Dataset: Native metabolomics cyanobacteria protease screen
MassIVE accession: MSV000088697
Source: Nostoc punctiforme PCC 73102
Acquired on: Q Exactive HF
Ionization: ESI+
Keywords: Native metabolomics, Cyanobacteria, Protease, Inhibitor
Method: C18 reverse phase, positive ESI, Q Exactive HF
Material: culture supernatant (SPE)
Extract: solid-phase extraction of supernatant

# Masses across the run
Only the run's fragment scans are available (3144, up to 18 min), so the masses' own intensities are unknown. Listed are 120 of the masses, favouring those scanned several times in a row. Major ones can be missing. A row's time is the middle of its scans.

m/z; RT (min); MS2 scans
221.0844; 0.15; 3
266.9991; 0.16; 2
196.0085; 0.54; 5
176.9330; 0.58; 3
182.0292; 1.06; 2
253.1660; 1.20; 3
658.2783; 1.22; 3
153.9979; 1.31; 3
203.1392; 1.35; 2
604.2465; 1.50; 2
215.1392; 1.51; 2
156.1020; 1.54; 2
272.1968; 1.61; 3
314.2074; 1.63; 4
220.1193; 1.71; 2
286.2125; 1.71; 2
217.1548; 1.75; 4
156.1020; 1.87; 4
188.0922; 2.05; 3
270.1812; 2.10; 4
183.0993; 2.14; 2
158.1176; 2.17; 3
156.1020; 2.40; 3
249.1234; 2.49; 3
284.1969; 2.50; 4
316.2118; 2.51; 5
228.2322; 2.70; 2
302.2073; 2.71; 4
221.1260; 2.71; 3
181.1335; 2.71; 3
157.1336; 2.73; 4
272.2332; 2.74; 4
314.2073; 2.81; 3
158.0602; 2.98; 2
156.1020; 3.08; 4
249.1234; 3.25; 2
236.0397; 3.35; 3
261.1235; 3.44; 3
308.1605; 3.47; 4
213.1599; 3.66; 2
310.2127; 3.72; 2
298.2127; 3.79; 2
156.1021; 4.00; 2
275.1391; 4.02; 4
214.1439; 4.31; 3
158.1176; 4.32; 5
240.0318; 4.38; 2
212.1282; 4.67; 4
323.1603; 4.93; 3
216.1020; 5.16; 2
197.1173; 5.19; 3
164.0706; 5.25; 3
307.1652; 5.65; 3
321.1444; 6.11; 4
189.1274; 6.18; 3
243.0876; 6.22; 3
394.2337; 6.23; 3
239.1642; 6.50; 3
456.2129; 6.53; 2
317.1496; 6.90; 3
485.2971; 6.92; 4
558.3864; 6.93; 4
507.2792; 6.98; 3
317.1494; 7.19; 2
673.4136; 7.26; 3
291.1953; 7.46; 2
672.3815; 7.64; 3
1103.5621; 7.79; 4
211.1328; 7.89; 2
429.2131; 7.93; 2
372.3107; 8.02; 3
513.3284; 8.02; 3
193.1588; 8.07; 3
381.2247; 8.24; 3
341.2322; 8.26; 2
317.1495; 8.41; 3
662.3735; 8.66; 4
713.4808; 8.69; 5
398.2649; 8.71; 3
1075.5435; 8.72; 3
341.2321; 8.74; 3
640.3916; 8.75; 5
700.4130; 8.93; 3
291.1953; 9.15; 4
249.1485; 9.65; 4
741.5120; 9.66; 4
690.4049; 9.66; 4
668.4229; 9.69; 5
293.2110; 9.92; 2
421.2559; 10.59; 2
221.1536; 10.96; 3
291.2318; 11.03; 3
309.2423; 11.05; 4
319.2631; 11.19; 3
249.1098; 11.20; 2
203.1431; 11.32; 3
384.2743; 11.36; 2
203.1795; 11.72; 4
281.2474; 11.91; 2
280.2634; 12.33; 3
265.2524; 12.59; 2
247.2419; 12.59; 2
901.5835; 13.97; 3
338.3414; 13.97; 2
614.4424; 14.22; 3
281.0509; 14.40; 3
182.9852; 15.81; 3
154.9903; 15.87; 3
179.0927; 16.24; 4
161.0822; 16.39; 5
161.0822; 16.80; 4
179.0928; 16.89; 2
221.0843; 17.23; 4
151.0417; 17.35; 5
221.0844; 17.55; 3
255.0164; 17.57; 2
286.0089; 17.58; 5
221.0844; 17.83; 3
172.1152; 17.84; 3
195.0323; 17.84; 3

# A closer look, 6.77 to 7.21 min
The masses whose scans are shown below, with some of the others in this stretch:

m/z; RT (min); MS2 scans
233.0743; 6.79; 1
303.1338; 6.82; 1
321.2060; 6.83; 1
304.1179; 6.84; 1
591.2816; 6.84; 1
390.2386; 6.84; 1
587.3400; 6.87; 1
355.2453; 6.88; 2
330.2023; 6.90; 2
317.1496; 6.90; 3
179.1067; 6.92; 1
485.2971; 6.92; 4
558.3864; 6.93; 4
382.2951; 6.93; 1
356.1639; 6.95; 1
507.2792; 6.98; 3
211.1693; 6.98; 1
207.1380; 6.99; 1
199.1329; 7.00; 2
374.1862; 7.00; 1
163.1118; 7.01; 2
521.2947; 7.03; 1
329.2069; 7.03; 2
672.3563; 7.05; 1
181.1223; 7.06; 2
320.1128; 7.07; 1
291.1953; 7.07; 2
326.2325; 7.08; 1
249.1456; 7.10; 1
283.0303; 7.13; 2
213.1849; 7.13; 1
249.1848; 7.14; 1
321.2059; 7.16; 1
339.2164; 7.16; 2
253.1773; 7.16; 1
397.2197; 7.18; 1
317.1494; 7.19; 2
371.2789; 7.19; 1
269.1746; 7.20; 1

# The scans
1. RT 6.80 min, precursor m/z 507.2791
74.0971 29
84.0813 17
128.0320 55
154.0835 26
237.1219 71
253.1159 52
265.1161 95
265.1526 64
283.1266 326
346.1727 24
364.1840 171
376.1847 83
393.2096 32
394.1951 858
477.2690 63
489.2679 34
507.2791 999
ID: Ion C23H40N4NaO7+, likely [M+Na]+ of C23H40N4O7; structure open. Class: Carboxylic acids and derivatives.
Fragment ions:
- 128.0320: C3H7NNaO3+
- 237.1219: C10H18N2NaO3+
- 253.1159: C10H18N2NaO4+
- 265.1161: C11H18N2NaO4+
- 265.1526: C12H22N2NaO3+
- 283.1266: C11H20N2NaO5+
- 376.1847: C17H27N3NaO5+
- 394.1951: C17H29N3NaO6+
- 477.2690: C22H38N4NaO6+ (CH2O lost)
- 507.2791: C23H40N4NaO7+ (precursor)

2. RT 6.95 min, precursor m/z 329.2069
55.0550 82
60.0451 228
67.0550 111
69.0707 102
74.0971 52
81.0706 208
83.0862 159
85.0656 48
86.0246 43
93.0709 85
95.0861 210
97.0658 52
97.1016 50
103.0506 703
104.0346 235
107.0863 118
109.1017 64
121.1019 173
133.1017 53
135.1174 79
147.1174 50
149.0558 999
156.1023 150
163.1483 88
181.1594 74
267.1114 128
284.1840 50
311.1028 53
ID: Low-mass fragments fit 163.1483 C12H19+, 156.1023 C8H14NO2+, 147.1174 C11H15+, 135.1174 C10H15+, 133.1017 C10H13+, 121.1019 C9H13+, 109.1017 C8H13+, 107.0863 C8H11+, 104.0346 C3H6NO3+, 103.0506 C3H7N2O2+, 97.1016 C7H13+, 95.0861 C7H11+, 74.0971 C4H12N+. No confident formula. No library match.

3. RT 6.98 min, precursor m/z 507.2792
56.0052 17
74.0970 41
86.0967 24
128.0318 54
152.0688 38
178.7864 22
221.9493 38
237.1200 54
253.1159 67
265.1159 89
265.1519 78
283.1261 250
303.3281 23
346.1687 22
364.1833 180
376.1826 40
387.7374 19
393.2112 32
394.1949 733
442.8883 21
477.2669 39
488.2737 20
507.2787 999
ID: Ion C23H40N4NaO7+, likely [M+Na]+ of C23H40N4O7; structure open. Class: Carboxylic acids and derivatives.
Fragment ions:
- 74.0970: C4H12N+
- 128.0318: C3H7NNaO3+
- 152.0688: C6H11NNaO2+
- 237.1200: C7H17N4O5+
- 253.1159: C10H18N2NaO4+
- 265.1159: C11H18N2NaO4+
- 283.1261: C8H19N4O7+
- 393.2112: C17H30N4NaO5+
- 394.1949: C17H29N3NaO6+
- 507.2787: C23H40N4NaO7+ (precursor)

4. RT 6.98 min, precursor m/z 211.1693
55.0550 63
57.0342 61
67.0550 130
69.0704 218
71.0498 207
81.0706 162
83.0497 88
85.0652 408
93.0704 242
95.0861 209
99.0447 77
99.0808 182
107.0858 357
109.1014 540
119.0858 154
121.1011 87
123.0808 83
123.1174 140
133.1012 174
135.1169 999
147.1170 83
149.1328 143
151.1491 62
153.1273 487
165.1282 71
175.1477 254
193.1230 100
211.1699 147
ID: Ion C13H23O2+, likely [M+H]+ of C13H22O2; structure open.
Fragment ions:
- 55.0550: C4H7+
- 57.0342: C3H5O+
- 67.0550: C5H7+
- 69.0704: C5H9+
- 71.0498: C4H7O+
- 81.0706: C6H9+
- 83.0497: C5H7O+
- 85.0652: C5H9O+
- 93.0704: C7H9+
- 95.0861: C7H11+
- 99.0447: C5H7O2+
- 99.0808: C6H11O+
- 107.0858: C8H11+
- 109.1014: C8H13+
- 121.1011: C9H13+ (C4H10O2 lost)
- 123.0808: C8H11O+ (C5H12O lost)
- 123.1174: C9H15+ (C4H8O2 lost)
- 133.1012: C10H13+
- 135.1169: C10H15+ (C3H8O2 lost)
- 147.1170: C11H15+
- 149.1328: C11H17+ (C2H6O2 lost)
- 151.1491: C11H19+ (C2H4O2 lost)
- 153.1273: C10H17O+ (C3H6O lost)
- 165.1282: C11H17O+ (C2H6O lost)
- 175.1477: C13H19+ (2 H2O lost)
- 211.1699: C13H23O2+ (precursor)

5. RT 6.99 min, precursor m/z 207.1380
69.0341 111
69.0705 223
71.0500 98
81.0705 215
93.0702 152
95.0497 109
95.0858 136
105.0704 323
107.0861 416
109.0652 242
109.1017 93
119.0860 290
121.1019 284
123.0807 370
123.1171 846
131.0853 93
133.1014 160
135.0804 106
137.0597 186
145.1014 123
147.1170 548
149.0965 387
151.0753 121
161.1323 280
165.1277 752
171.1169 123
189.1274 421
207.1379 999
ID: Ion formula C13H19O2+; adduct and structure open.
Structure candidates for C13H18O2 [M+H]+, most likely first:
- 11% 4-Oxo-b-ionone, CC(=O)C=CC1=C(C)C(=O)CCC1(C)C
- 6% 3,5,5-trimethyl-4-[(E)-3-oxobut-1-enyl]cyclohex-2-en-1-one, CC(=O)C=CC1C(C)=CC(=O)CC1(C)C
- 83% none of these
Fragment ions:
- 69.0341: C4H5O+
- 69.0705: C5H9+
- 71.0500: C4H7O+
- 81.0705: C6H9+
- 93.0702: C7H9+
- 95.0497: C6H7O+
- 95.0858: C7H11+
- 105.0704: C8H9+
- 107.0861: C8H11+
- 109.0652: C7H9O+ (C6H10O lost)
- 109.1017: C8H13+ (C5H6O2 lost)
- 119.0860: C9H11+ (C4H8O2 lost)
- 121.1019: C9H13+ (C4H6O2 lost)
- 123.0807: C8H11O+ (C5H8O lost)
- 123.1171: C9H15+ (C4H4O2 lost)
- 131.0853: C10H11+ (C3H8O2 lost)
- 133.1014: C10H13+ (C3H6O2 lost)
- 135.0804: C9H11O+ (C4H8O lost)
- 137.0597: C8H9O2+ (C5H10 lost)
- 145.1014: C11H13+ (C2H6O2 lost)
- 147.1170: C11H15+ (C2H4O2 lost)
- 149.0965: C10H13O+ (C3H6O lost)
- 151.0753: C9H11O2+ (C4H8 lost)
- 161.1323: C12H17+ (CH2O2 lost)
- 165.1277: C11H17O+ (C2H2O lost)
- 171.1169: C13H15+ (2 H2O lost)
- 189.1274: C13H17O+ (H2O lost)
- 207.1379: C13H19O2+ (precursor)

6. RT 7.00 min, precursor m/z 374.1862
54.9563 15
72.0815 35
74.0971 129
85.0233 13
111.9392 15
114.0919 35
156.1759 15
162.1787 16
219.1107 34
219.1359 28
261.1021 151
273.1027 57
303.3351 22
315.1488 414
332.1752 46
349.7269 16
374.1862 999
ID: Ion C23H24N3O2+, likely [M+H]+ of C23H23N3O2; structure open.

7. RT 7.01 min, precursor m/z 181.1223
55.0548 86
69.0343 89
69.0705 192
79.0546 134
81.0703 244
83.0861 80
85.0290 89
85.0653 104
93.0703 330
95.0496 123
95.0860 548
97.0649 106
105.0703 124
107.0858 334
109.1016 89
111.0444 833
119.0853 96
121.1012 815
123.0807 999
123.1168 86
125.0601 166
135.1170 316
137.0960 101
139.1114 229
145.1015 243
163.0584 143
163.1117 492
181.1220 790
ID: Ion formula C11H17O2+; adduct and structure open.
Fragment ions:
- 55.0548: C4H7+
- 69.0343: C4H5O+
- 69.0705: C5H9+
- 79.0546: C6H7+
- 81.0703: C6H9+
- 83.0861: C6H11+ (C5H6O2 lost)
- 85.0290: C4H5O2+ (C7H12 lost)
- 85.0653: C5H9O+ (C6H8O lost)
- 93.0703: C7H9+ (C4H8O2 lost)
- 95.0496: C6H7O+ (C5H10O lost)
- 95.0860: C7H11+ (C4H6O2 lost)
- 97.0649: C6H9O+ (C5H8O lost)
- 105.0703: C8H9+ (C3H8O2 lost)
- 107.0858: C8H11+ (C3H6O2 lost)
- 109.1016: C8H13+ (C3H4O2 lost)
- 111.0444: C6H7O2+ (C5H10 lost)
- 119.0853: C9H11+ (C2H6O2 lost)
- 121.1012: C9H13+ (C2H4O2 lost)
- 123.0807: C8H11O+ (C3H6O lost)
- 123.1168: C9H15+ (C2H2O2 lost)
- 125.0601: C7H9O2+ (C4H8 lost)
- 135.1170: C10H15+ (CH2O2 lost)
- 137.0960: C9H13O+ (C2H4O lost)
- 139.1114: C9H15O+ (C2H2O lost)
- 145.1015: C11H13+ (2 H2O lost)
- 163.1117: C11H15O+ (H2O lost)
- 181.1220: C11H17O2+ (precursor)

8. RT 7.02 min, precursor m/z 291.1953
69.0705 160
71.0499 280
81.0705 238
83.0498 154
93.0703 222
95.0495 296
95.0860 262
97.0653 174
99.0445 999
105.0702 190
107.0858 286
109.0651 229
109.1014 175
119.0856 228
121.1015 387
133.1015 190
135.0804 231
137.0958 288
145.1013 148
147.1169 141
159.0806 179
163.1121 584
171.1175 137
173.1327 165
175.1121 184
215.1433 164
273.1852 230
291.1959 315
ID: Ion formula C18H27O3+; adduct and structure open.
Fragment ions:
- 69.0705: C5H9+
- 71.0499: C4H7O+
- 81.0705: C6H9+
- 83.0498: C5H7O+
- 93.0703: C7H9+
- 95.0495: C6H7O+
- 95.0860: C7H11+
- 97.0653: C6H9O+
- 99.0445: C5H7O2+
- 105.0702: C8H9+
- 107.0858: C8H11+
- 109.0651: C7H9O+
- 109.1014: C8H13+
- 119.0856: C9H11+
- 121.1015: C9H13+
- 133.1015: C10H13+
- 135.0804: C9H11O+
- 137.0958: C9H13O+
- 145.1013: C11H13+
- 147.1169: C11H15+
- 159.0806: C11H11O+
- 163.1121: C11H15O+
- 171.1175: C13H15+
- 173.1327: C13H17+
- 175.1121: C12H15O+
- 215.1433: C15H19O+ (C3H8O2 lost)
- 273.1852: C18H25O2+ (H2O lost)
- 291.1959: C18H27O3+ (precursor)

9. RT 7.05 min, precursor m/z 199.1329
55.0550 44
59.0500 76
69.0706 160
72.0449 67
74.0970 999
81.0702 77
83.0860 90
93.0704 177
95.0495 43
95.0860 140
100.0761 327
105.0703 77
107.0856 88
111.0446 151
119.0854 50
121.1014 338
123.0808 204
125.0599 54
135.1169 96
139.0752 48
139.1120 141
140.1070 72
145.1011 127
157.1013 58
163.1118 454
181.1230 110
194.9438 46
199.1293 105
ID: Ion C11H19O3+, likely [M+H]+ of C11H18O3; structure open.
Fragment ions:
- 55.0550: C4H7+
- 59.0500: C3H7O+
- 69.0706: C5H9+
- 81.0702: C6H9+
- 83.0860: C6H11+
- 93.0704: C7H9+
- 95.0495: C6H7O+
- 95.0860: C7H11+
- 105.0703: C8H9+
- 107.0856: C8H11+ (C3H8O3 lost)
- 111.0446: C6H7O2+ (C5H12O lost)
- 119.0854: C9H11+
- 121.1014: C9H13+ (C2H6O3 lost)
- 123.0808: C8H11O+ (C3H8O2 lost)
- 125.0599: C7H9O2+ (C4H10O lost)
- 135.1169: C10H15+ (CH2O2 + H2O lost)
- 139.0752: C8H11O2+ (C3H8O lost)
- 139.1120: C9H15O+ (C2H4O2 lost)
- 145.1011: C11H13+ (3 H2O lost)
- 163.1118: C11H15O+ (2 H2O lost)
- 181.1230: C11H17O2+ (H2O lost)

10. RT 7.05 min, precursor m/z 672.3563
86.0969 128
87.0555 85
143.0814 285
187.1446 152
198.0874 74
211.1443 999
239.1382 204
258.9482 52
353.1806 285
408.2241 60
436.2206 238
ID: Low-mass fragments fit 87.0555 C3H7N2O+, 86.0969 C5H12N+. No confident formula. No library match.

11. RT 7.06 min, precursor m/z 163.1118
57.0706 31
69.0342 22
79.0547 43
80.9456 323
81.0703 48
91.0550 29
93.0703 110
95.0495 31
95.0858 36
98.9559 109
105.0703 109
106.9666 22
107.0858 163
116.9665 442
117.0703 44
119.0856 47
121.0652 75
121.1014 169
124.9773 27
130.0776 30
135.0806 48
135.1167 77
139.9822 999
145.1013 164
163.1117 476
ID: Best ion formula, uncertain: C11H15O+. Much of the strong signal is not assigned to this ion.

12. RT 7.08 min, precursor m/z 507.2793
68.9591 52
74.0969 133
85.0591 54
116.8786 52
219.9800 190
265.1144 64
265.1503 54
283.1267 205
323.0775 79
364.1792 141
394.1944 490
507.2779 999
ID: Ion C23H40N4NaO7+, likely [M+Na]+ of C23H40N4O7; structure open.

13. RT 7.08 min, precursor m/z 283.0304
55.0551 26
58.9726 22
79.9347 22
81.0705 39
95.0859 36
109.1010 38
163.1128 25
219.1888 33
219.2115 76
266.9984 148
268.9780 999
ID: Reads as inorganic or metal-containing ion. This scan alone may not settle the call.

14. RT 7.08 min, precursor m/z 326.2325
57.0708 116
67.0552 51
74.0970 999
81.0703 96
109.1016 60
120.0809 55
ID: Ion formula C18H32NO4+; adduct and structure open.
Fragment ions:
- 57.0708: C4H9+
- 67.0552: C5H7+
- 74.0970: C4H12N+
- 81.0703: C6H9+
- 109.1016: C8H13+
- 120.0809: C8H10N+

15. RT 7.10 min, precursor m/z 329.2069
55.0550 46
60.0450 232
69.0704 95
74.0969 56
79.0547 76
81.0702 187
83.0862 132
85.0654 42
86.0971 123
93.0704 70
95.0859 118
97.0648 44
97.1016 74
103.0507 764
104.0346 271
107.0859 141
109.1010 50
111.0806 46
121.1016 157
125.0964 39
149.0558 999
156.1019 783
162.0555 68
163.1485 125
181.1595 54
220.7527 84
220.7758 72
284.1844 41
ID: Low-mass fragments fit 163.1485 C12H19+, 156.1019 C8H14NO2+, 121.1016 C9H13+, 109.1010 C8H13+, 107.0859 C8H11+, 104.0346 C3H6NO3+, 103.0507 C3H7N2O2+, 97.1016 C7H13+, 95.0859 C7H11+, 93.0704 C7H9+, 86.0971 C5H12N+, 83.0862 C6H11+, 81.0702 C6H9+, 79.0547 C6H7+, 74.0969 C4H12N+, 69.0704 C5H9+, 60.0450 C2H6NO+. No confident formula. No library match.

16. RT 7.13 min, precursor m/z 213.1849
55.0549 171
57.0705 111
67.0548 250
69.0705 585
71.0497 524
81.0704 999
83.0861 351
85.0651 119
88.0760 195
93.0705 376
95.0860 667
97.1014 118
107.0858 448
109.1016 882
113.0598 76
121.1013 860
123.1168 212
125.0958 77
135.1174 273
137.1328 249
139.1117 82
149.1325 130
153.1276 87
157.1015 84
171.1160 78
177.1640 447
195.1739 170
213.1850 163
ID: Ion formula C13H25O2+; adduct and structure open.
Fragment ions:
- 55.0549: C4H7+
- 57.0705: C4H9+
- 67.0548: C5H7+
- 69.0705: C5H9+
- 71.0497: C4H7O+
- 81.0704: C6H9+
- 83.0861: C6H11+
- 85.0651: C5H9O+
- 93.0705: C7H9+
- 95.0860: C7H11+
- 97.1014: C7H13+
- 107.0858: C8H11+
- 109.1016: C8H13+
- 113.0598: C6H9O2+
- 123.1168: C9H15+ (C4H10O2 lost)
- 125.0958: C8H13O+ (C5H12O lost)
- 135.1174: C10H15+
- 137.1328: C10H17+ (C3H8O2 lost)
- 139.1117: C9H15O+ (C4H10O lost)
- 149.1325: C11H17+
- 153.1276: C10H17O+ (C3H8O lost)
- 177.1640: C13H21+ (2 H2O lost)
- 195.1739: C13H23O+ (H2O lost)
- 213.1850: C13H25O2+ (precursor)

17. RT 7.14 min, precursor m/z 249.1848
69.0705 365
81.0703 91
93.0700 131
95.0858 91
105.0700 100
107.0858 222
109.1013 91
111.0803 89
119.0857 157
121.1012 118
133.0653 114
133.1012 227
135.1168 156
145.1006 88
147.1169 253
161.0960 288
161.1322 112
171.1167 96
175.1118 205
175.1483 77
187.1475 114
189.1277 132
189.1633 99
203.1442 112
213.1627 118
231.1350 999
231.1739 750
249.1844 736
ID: Ion formula C16H25O2+; adduct and structure open.
Fragment ions:
- 69.0705: C5H9+
- 81.0703: C6H9+
- 93.0700: C7H9+
- 95.0858: C7H11+
- 105.0700: C8H9+
- 107.0858: C8H11+
- 109.1013: C8H13+
- 111.0803: C7H11O+
- 119.0857: C9H11+
- 121.1012: C9H13+
- 133.0653: C9H9O+
- 133.1012: C10H13+
- 135.1168: C10H15+
- 145.1006: C11H13+
- 147.1169: C11H15+
- 161.0960: C11H13O+ (C5H12O lost)
- 161.1322: C12H17+ (C4H8O2 lost)
- 171.1167: C13H15+
- 175.1118: C12H15O+ (C4H10O lost)
- 175.1483: C13H19+ (C3H6O2 lost)
- 189.1277: C13H17O+ (C3H8O lost)
- 189.1633: C14H21+ (C2H4O2 lost)
- 203.1442: C14H19O+ (C2H6O lost)
- 231.1739: C16H23O+ (H2O lost)
- 249.1844: C16H25O2+ (precursor)

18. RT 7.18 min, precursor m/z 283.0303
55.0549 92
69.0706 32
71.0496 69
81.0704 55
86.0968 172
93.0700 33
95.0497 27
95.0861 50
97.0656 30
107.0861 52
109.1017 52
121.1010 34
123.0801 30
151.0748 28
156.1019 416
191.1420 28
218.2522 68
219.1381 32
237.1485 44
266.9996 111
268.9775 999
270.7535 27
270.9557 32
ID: Reads as inorganic or metal-containing ion. This scan alone may not settle the call.

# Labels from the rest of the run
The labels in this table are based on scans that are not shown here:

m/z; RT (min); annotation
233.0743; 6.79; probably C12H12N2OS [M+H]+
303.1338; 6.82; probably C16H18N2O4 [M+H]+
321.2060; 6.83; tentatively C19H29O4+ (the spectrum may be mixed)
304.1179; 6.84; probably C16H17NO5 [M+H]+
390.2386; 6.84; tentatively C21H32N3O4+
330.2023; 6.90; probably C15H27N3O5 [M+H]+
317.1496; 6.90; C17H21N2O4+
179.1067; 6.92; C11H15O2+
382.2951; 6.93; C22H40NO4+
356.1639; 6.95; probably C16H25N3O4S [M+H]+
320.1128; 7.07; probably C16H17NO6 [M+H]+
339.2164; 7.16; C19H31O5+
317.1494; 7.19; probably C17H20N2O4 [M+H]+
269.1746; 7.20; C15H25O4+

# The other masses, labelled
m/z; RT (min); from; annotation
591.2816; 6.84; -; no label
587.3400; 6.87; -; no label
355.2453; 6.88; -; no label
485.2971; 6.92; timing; probably [M+H]+ of the molecule that gives 507.2792 (C23H40N4O7)
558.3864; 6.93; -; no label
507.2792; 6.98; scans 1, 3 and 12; probably C23H40N4O7 [M+Na]+
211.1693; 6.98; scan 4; probably C13H22O2 [M+H]+
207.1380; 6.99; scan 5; C13H19O2+
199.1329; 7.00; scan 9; probably C11H18O3 [M+H]+
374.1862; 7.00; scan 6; probably C23H23N3O2 [M+H]+
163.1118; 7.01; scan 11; tentatively C11H15O+ (the spectrum may be mixed)
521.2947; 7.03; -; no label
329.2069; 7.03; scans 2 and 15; no label
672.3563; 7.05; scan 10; no label
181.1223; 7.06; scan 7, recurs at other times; C11H17O2+ (perhaps background, or a peak's tail)
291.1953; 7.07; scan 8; C18H27O3+
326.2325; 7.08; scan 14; C18H32NO4+
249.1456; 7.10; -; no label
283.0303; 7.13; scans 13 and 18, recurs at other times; probably an inorganic or metal-containing ion (perhaps background, or a peak's tail)
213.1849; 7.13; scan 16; C13H25O2+
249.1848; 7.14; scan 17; C16H25O2+
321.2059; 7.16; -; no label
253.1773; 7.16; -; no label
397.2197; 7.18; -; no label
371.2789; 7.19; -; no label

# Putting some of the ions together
- At 6.98 min, 2 masses probably come from one molecule, C23H40N4O7: 507.2792 [M+Na]+ and 485.2971 [M+H]+.